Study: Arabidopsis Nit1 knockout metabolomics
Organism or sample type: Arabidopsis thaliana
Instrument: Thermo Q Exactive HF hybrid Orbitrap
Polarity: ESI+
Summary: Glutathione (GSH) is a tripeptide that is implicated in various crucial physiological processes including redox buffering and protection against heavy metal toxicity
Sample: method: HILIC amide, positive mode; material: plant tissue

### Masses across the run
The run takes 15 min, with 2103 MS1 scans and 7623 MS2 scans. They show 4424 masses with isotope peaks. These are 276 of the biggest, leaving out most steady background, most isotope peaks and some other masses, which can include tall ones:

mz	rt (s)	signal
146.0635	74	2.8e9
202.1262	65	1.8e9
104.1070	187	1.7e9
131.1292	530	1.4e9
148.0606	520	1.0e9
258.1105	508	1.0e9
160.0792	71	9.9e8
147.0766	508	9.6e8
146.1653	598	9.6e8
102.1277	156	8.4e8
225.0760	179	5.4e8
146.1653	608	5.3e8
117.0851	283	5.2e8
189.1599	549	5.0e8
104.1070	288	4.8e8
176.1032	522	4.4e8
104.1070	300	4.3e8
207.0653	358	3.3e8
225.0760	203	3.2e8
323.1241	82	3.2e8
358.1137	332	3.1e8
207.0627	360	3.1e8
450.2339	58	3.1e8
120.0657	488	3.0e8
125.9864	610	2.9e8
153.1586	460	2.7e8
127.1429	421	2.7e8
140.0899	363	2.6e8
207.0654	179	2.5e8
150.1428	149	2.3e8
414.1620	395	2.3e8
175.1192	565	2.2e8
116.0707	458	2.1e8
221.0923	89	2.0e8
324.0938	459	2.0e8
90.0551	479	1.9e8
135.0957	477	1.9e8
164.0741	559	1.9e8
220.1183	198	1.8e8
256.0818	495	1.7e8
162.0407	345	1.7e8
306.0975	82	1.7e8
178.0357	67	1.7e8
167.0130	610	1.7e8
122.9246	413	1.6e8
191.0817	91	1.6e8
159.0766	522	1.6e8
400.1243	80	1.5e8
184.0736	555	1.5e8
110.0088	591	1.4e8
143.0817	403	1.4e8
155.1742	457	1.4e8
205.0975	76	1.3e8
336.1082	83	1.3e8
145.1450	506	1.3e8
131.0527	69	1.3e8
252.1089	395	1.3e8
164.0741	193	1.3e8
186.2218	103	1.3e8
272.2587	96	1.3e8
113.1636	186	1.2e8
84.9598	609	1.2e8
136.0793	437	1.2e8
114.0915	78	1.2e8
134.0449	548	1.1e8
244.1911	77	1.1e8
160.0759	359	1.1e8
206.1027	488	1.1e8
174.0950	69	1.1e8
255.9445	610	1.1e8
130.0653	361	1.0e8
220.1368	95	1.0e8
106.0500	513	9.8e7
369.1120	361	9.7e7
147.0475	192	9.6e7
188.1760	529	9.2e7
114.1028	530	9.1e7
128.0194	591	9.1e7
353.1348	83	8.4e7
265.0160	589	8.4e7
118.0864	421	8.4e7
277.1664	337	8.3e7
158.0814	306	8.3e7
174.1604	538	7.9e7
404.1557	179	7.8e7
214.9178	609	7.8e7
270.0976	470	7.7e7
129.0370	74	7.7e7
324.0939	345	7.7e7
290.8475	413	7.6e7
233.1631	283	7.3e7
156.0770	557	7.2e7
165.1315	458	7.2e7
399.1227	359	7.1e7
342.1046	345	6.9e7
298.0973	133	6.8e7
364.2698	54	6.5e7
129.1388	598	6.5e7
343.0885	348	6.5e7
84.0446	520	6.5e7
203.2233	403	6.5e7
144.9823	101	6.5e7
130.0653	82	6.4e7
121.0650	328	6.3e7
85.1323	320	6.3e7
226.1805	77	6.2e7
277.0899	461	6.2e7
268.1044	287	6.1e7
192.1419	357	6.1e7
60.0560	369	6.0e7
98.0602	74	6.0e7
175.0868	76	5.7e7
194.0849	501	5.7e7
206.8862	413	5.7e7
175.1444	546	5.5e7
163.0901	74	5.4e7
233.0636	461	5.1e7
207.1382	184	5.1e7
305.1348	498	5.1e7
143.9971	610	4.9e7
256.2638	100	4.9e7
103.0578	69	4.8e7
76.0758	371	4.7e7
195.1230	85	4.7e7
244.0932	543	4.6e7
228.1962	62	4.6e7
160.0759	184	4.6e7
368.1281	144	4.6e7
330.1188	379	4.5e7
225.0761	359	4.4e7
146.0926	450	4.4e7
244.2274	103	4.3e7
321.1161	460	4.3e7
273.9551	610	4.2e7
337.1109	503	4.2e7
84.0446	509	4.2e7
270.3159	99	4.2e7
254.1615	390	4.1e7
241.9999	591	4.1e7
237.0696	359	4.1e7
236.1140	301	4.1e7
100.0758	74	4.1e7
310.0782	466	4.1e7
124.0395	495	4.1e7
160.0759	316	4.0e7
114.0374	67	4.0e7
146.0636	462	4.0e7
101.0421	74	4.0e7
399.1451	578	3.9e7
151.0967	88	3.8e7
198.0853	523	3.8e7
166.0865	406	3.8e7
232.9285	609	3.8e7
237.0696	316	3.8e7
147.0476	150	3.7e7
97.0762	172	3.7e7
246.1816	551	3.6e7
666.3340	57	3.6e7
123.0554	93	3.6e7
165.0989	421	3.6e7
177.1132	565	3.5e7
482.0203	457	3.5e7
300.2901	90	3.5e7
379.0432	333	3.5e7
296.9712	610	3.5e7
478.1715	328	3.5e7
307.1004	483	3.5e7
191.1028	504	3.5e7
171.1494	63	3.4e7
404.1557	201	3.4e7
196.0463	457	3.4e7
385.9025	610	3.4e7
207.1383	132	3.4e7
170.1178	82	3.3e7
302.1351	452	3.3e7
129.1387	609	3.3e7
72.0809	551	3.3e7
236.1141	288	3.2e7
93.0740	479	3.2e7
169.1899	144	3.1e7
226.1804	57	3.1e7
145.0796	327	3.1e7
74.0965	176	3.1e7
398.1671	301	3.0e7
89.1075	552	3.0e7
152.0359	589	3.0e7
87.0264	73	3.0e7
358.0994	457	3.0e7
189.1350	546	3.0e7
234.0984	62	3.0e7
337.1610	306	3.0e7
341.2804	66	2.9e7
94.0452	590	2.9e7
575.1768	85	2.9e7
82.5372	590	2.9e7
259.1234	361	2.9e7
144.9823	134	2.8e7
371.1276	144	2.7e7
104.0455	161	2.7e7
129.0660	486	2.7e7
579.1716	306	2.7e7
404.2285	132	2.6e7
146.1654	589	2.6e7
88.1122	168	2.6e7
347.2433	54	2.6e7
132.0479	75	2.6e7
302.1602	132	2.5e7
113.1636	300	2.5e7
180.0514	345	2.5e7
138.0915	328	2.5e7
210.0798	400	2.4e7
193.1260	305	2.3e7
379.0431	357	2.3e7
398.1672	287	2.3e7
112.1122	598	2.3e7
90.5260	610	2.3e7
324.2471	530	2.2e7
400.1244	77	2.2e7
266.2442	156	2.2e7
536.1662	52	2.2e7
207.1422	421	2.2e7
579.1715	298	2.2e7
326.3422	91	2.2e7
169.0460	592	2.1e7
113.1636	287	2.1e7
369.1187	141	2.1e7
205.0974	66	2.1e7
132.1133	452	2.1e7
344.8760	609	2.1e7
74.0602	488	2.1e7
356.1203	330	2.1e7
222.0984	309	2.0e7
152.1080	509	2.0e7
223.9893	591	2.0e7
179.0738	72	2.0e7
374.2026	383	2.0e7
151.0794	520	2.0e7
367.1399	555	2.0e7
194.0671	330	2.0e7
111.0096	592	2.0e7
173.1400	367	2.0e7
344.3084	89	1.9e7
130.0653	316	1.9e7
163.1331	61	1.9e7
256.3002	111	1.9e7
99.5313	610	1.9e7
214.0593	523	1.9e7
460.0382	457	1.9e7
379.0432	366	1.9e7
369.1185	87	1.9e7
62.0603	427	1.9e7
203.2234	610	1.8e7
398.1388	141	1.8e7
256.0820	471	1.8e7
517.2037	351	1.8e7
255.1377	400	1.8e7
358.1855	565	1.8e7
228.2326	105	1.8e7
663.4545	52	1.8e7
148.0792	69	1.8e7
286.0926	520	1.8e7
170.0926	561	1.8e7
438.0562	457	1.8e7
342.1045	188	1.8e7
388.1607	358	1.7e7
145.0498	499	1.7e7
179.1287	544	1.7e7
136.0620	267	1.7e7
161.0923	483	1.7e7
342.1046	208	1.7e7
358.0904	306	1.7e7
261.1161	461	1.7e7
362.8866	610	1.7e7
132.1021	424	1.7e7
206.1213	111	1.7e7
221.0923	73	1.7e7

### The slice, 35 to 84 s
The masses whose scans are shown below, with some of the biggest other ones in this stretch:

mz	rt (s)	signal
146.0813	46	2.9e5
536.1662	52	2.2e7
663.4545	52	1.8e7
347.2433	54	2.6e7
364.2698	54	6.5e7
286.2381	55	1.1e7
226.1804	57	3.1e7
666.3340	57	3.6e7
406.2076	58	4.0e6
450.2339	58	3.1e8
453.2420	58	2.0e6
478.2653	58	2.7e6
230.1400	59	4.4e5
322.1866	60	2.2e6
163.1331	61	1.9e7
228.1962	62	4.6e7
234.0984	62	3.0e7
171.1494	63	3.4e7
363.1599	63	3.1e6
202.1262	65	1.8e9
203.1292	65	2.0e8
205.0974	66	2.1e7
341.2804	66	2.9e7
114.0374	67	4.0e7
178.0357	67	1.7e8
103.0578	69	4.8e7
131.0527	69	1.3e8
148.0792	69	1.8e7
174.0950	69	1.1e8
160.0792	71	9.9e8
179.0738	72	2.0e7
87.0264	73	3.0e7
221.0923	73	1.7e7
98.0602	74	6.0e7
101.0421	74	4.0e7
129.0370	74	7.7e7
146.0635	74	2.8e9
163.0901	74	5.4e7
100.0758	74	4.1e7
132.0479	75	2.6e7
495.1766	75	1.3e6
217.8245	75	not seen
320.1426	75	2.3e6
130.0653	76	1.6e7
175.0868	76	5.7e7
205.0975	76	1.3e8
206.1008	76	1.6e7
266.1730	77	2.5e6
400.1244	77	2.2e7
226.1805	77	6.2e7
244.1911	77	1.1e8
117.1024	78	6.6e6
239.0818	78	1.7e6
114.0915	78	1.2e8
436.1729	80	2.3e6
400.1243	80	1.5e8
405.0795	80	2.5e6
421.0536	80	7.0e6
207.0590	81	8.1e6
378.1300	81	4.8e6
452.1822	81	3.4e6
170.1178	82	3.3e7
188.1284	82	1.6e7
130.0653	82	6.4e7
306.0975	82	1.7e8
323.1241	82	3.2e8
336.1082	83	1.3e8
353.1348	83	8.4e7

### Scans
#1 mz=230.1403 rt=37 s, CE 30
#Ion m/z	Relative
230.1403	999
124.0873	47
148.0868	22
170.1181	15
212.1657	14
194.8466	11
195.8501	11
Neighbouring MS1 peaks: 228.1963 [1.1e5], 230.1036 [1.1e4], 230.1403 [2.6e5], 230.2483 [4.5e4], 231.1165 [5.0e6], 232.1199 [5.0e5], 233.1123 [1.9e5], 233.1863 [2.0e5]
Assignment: Tentative composition C12H16N5+. A better scan would help confirm this.
Assigned peaks: m/z 124.0873 C6H10N3+; m/z 148.0868 C8H10N3+; m/z 230.1403 precursor

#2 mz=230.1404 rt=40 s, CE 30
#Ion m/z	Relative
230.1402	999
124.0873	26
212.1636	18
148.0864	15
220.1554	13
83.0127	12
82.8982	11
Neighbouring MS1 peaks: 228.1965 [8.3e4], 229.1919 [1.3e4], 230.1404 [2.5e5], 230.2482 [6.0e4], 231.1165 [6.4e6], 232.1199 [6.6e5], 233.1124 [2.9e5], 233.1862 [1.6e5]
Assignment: Tentative composition C12H16N5+. A better scan would help confirm this.

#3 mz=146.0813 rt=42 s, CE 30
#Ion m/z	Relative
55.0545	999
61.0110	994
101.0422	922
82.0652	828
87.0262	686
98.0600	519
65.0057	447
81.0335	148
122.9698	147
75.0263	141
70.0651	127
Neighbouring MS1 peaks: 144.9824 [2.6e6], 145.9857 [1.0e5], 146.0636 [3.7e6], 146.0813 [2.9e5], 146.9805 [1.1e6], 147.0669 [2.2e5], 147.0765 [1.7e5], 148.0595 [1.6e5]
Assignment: Tentatively N-Isobutyrylglycine, CC(C)C(=O)NCC(=O)O or a related isomer (C6H11NO3, [M+H]+). The spectrum may be mixed.

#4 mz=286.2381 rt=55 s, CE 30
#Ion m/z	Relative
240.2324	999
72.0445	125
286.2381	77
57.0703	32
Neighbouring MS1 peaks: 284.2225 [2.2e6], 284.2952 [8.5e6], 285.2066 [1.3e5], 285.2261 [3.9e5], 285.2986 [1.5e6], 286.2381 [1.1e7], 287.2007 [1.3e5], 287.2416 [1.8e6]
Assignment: C16H32NO3+; most likely C16H31NO3 as [M+H]+. No structure assigned.
Assigned peaks: m/z 72.0445 C3H6NO+; m/z 240.2324 C15H30NO+; m/z 286.2381 precursor
Chance of each structure for C16H31NO3 [M+H]+: 0.42 CCCCCCCCCCCN1CC(O)CC1C(=O)O; 0.05 5-oxo-5-(undecylamino)pentanoic acid, CCCCCCCCCCCNC(=O)CCCC(=O)O; 0.05 14-(dimethylamino)-14-oxotetradecanoic acid, CN(C)C(=O)CCCCCCCCCCCCC(=O)O; 0.48 other

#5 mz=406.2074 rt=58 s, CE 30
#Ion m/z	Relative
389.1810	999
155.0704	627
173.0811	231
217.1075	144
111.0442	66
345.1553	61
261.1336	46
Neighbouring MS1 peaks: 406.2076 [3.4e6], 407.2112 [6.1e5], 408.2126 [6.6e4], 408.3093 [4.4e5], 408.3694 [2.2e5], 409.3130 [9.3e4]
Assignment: [M+NH4]+ of C18H28O9; best candidate, uncertain: 1,4,7,14,17-pentaoxacyclotricosane-8,13,18,23-tetrone, O=C1CCCCC(=O)OCCOC(=O)CCCCC(=O)OCCOCCO1.
Assigned peaks: m/z 111.0442 C6H7O2+; m/z 155.0704 C8H11O3+; m/z 173.0811 C8H13O4+; m/z 217.1075 C10H17O5+; m/z 261.1336 C12H21O6+; m/z 345.1553 C16H25O8+; m/z 389.1810 C18H29O9+
Chance of each structure for C18H28O9 [M+NH4]+: 0.64 1,4,7,14,17-pentaoxacyclotricosane-8,13,18,23-tetrone, O=C1CCCCC(=O)OCCOC(=O)CCCCC(=O)OCCOCCO1; 0.36 other

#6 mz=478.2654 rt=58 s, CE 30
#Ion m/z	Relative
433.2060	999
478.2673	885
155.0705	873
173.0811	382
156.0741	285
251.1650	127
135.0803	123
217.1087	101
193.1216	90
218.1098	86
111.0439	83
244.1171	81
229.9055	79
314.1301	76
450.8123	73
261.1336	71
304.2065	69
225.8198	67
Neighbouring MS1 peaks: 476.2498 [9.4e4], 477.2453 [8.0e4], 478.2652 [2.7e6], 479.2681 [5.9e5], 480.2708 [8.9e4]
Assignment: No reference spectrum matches. No formula scored well. Small ions: 173.0811 C8H13O4+, 155.0705 C8H11O3+, 135.0803 C9H11O+, 111.0439 C6H7O2+.

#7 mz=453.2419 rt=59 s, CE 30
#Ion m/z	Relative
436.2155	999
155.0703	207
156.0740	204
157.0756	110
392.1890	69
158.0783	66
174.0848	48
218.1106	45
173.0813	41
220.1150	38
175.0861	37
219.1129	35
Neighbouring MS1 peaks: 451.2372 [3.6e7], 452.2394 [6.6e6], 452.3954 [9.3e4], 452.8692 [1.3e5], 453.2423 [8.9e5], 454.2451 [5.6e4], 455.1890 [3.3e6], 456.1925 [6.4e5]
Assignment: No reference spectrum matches. No formula scored well. Neutral losses: NH3 to 436.2155. Small ions: 155.0703 C8H11O3+.

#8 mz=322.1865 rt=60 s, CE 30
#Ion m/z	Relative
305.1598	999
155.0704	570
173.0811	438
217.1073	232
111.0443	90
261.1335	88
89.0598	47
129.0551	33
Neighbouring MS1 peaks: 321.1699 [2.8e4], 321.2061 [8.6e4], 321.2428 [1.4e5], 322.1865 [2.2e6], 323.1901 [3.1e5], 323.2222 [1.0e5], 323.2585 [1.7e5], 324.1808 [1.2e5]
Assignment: [M+NH4]+ of C14H24O7; best candidate, uncertain: 1,4,7,10,13-pentaoxacyclononadecane-14,19-dione, O=C1CCCCC(=O)OCCOCCOCCOCCO1.
Assigned peaks: m/z 89.0598 C4H9O2+; m/z 111.0443 C6H7O2+; m/z 155.0704 C8H11O3+; m/z 173.0811 C8H13O4+; m/z 217.1073 C10H17O5+; m/z 261.1335 C12H21O6+; m/z 305.1598 C14H25O7+
Chance of each structure for C14H24O7 [M+NH4]+: 0.53 1,4,7,10,13-pentaoxacyclononadecane-14,19-dione, O=C1CCCCC(=O)OCCOCCOCCOCCO1; 0.47 other

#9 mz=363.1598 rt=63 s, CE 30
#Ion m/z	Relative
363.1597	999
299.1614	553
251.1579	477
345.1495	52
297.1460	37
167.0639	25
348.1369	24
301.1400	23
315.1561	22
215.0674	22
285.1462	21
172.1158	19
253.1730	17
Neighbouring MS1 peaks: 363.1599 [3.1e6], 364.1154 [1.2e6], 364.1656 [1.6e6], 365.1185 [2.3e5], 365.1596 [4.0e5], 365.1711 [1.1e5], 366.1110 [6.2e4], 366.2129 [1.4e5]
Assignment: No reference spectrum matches. No formula scored well.

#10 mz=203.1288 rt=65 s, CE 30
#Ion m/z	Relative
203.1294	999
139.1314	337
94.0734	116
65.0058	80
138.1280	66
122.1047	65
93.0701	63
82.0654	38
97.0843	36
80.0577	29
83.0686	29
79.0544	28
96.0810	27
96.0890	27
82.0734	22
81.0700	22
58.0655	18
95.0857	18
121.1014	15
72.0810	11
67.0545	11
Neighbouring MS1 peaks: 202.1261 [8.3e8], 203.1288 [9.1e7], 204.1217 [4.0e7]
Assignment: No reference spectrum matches. No formula scored well. Small ions: 138.1280 C9H16N+, 96.0810 C6H10N+, 95.0857 C7H11+, 82.0654 C5H8N+, 81.0700 C6H9+, 58.0655 C3H8N+.

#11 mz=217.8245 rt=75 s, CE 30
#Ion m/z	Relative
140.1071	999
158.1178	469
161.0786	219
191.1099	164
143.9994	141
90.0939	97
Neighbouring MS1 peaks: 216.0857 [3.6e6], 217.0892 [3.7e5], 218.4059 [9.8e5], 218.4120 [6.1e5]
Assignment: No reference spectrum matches. No formula scored well.

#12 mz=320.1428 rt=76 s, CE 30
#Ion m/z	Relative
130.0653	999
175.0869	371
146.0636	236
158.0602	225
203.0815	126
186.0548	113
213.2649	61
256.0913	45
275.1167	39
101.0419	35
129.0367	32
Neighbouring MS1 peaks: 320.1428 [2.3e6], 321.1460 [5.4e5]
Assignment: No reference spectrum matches. Tentative formulas, best first: C16H22N3O2S+, score 0.77. If right, neutral C16H21N3O2S, [M+H]+. Under C16H22N3O2S+: peaks explained: 256.0913 C14H14N3S+, 203.0815 C11H11N2O2+, 186.0548 C11H8NO2+, 175.0869 C10H11N2O+, 158.0602 C10H8NO+, 146.0636 C6H12NOS+, 130.0653 C9H8N+.

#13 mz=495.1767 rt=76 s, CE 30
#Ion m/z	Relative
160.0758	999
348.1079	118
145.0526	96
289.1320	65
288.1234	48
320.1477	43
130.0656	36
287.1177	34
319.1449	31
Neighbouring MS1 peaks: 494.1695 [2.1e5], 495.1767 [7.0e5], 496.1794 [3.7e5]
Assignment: Tentative composition C26H27N2O8+.
Assigned peaks: m/z 160.0758 C10H10NO+; m/z 288.1234 C16H18NO4+; m/z 348.1079 C17H18NO7+

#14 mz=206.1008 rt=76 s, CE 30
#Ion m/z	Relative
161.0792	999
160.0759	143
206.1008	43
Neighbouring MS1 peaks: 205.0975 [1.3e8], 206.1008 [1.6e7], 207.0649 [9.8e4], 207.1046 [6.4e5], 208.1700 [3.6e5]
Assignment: Composition C11H13N2O2+; not identified further. What was isolated is the M+1 isotope of that ion.

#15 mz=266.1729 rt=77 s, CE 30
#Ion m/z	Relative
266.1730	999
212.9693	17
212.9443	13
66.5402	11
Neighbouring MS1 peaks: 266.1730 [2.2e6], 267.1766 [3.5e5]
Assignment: Composition C13H25NNaO3+; not identified further. Another ion of the same compound would help confirm this.

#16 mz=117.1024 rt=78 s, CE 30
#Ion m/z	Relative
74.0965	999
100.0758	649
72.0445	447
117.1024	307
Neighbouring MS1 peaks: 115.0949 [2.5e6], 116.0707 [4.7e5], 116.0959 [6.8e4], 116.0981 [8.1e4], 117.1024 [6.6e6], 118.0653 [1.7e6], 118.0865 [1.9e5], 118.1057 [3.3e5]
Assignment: Likely 1,1-diethylurea, CCN(CC)C(N)=O (C5H12N2O, [M+H]+). Class: Organic carbonic acids and derivatives.
Assigned peaks: m/z 72.0445 C3H6NO+; m/z 74.0965 C4H12N+; m/z 100.0758 C5H10NO+; m/z 117.1024 precursor
Chance of each structure for C5H12N2O [M+H]+: 0.75 1,1-diethylurea, CCN(CC)C(N)=O; 0.25 other

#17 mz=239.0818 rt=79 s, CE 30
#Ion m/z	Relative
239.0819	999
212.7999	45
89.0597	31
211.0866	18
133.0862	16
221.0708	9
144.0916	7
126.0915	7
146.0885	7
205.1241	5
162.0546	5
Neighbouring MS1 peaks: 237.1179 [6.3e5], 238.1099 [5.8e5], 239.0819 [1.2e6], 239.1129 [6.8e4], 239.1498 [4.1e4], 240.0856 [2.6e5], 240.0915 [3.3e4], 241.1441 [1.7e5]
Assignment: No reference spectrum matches. No formula scored well. Neutral losses: H2O to 221.0708, CO to 211.0866.

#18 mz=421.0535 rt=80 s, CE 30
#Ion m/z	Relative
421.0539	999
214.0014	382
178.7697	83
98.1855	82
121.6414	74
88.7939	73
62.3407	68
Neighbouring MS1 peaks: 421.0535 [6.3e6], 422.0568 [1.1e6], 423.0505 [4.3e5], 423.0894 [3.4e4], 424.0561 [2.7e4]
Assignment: Composition C17H18KO10+; not identified further. Another ion of the same compound would help confirm this.

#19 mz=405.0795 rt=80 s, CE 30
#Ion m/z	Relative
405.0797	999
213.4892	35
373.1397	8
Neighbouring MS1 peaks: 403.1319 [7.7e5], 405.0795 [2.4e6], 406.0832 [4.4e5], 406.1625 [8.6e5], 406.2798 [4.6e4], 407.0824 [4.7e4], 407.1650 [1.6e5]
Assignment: Elutes with scan 18, and the two masses fit one molecule, C17H18O10, as [M+K]+ there and [M+Na]+ here. The ion is then C17H18NaO10+.

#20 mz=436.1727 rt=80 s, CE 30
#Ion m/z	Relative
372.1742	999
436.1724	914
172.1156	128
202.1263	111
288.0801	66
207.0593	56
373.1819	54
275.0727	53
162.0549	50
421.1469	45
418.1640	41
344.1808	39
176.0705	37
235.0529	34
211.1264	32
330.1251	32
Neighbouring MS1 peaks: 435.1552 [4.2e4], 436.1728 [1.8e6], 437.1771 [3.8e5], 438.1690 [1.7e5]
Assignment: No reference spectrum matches. Tentative formulas, best first: C21H30N3O3S2+, score 0.46.

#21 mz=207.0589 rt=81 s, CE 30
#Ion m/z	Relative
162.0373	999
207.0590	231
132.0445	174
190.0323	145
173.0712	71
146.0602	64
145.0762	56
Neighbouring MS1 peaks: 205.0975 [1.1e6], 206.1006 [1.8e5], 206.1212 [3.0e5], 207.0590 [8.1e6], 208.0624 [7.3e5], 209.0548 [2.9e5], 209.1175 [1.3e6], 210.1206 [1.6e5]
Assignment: C10H11N2OS+; most likely C10H10N2OS as [M+H]+. No structure assigned.
Assigned peaks: m/z 132.0445 C8H6NO+; m/z 145.0762 C9H9N2+; m/z 146.0602 C9H8NO+; m/z 162.0373 C9H8NS+; m/z 173.0712 C10H9N2O+; m/z 190.0323 C10H8NOS+; m/z 207.0590 precursor

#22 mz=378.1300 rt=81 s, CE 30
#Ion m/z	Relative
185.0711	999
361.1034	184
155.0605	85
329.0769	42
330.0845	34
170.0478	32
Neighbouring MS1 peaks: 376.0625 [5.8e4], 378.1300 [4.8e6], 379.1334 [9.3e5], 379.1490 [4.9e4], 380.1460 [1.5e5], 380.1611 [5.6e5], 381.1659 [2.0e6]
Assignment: Composition C17H20N3O7+; not identified further.
Assigned peaks: m/z 155.0605 C10H7N2+; m/z 185.0711 C11H9N2O+; m/z 329.0769 C16H13N2O6+; m/z 361.1034 C17H17N2O7+

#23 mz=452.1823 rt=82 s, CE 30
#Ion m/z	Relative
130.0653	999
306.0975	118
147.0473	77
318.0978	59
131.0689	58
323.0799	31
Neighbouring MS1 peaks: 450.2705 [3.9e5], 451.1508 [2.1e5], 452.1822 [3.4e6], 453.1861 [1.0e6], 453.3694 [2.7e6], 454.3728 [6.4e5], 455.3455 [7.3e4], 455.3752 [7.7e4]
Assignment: Tentative composition C24H26N3O6+.
Assigned peaks: m/z 130.0653 C9H8N+; m/z 306.0975 C15H16NO6+; m/z 318.0978 C16H16NO6+

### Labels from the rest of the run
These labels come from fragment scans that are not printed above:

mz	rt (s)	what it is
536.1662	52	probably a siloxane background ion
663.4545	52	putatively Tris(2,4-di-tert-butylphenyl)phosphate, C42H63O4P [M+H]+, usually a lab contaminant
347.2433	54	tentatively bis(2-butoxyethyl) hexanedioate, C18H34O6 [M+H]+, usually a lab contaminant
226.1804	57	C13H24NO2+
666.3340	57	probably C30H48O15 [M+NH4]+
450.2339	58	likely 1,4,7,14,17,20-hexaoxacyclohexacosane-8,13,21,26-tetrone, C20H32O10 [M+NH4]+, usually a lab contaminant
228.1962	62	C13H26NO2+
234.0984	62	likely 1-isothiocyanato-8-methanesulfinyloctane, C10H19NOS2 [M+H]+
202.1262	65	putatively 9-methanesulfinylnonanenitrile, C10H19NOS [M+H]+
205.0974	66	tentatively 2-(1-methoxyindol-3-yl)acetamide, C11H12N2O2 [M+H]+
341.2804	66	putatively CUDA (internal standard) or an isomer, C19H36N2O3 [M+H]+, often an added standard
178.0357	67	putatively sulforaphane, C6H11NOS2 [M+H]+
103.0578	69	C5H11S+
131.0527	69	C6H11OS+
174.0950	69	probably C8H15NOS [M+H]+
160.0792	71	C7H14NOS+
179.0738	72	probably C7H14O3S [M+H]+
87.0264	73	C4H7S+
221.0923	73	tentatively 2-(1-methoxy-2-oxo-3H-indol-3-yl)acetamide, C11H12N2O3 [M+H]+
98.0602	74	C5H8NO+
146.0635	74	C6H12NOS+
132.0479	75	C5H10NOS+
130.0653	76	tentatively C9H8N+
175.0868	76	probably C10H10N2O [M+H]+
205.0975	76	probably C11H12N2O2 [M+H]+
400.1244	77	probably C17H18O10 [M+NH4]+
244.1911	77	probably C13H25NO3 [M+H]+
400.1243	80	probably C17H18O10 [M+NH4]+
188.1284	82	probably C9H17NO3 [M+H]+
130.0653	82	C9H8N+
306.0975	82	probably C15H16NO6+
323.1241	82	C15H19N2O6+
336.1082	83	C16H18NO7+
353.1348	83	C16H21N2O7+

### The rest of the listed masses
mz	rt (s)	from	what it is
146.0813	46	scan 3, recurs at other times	tentatively N-Isobutyrylglycine or an isomer, C6H11NO3 [M+H]+ (the spectrum may be mixed) (perhaps background, or a peak's tail)
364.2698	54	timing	probably [M+NH4]+ of the molecule that gives 347.2433 (tentatively bis(2-butoxyethyl) hexanedioate), usually a lab contaminant
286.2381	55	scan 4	probably C16H31NO3 [M+H]+
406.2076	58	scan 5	tentatively 1,4,7,14,17-pentaoxacyclotricosane-8,13,18,23-tetrone, C18H28O9 [M+NH4]+, usually a lab contaminant
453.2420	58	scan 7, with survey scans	probably an isotope peak of 450.2339
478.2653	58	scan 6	unassigned
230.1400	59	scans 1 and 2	tentatively C12H16N5+
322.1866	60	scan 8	tentatively 1,4,7,10,13-pentaoxacyclononadecane-14,19-dione, C14H24O7 [M+NH4]+, usually a lab contaminant
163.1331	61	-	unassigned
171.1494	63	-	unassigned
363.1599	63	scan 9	unassigned
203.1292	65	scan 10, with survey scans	probably an isotope peak of 202.1262
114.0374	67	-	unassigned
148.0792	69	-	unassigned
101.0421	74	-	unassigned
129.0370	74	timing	probably [M+H-NH3]+ of the molecule that gives 146.0635 (C6H11NOS)
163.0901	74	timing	probably [M+NH4]+ of the molecule that gives 146.0635 (C6H11NOS)
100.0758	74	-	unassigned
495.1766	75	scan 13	tentatively C26H27N2O8+
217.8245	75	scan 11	unassigned
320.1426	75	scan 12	unassigned
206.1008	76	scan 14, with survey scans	probably an isotope peak of 205.0975
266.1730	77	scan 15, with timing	probably [M+Na]+ of the molecule that gives 244.1911 (C13H25NO3)
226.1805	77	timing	probably [M+H-H2O]+ of the molecule that gives 244.1911 (C13H25NO3)
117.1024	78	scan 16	likely 1,1-diethylurea, C5H12N2O [M+H]+, usually a lab contaminant
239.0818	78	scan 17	unassigned
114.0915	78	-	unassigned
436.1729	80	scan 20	unassigned
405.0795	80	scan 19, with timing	probably [M+Na]+ of the molecule that gives 400.1243 (C17H18O10)
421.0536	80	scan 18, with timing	probably [M+K]+ of the molecule that gives 400.1243 (C17H18O10)
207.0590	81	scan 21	probably C10H10N2OS [M+H]+
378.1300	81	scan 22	C17H20N3O7+
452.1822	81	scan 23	tentatively C24H26N3O6+
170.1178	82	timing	probably [M+H-H2O]+ of the molecule that gives 188.1284 (C9H17NO3)

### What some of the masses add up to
- At 54 s, 2 masses probably come from one molecule, tentatively bis(2-butoxyethyl) hexanedioate (C18H34O6), usually a lab contaminant: 347.2433 [M+H]+ and 364.2698 [M+NH4]+.
- At 74 s, 3 masses probably come from one molecule, C6H11NOS: 146.0635 [M+H]+, 163.0901 [M+NH4]+ and 129.0370 [M+H-NH3]+.
- At 77 s, 3 masses probably come from one molecule, C13H25NO3: 244.1911 [M+H]+, 266.1730 [M+Na]+ and 226.1805 [M+H-H2O]+.
- At 80 s, 3 masses probably come from one molecule, C17H18O10: 400.1243 [M+NH4]+, 405.0795 [M+Na]+ and 421.0536 [M+K]+.
- At 82 s, 2 masses probably come from one molecule, C9H17NO3: 188.1284 [M+H]+ and 170.1178 [M+H-H2O]+.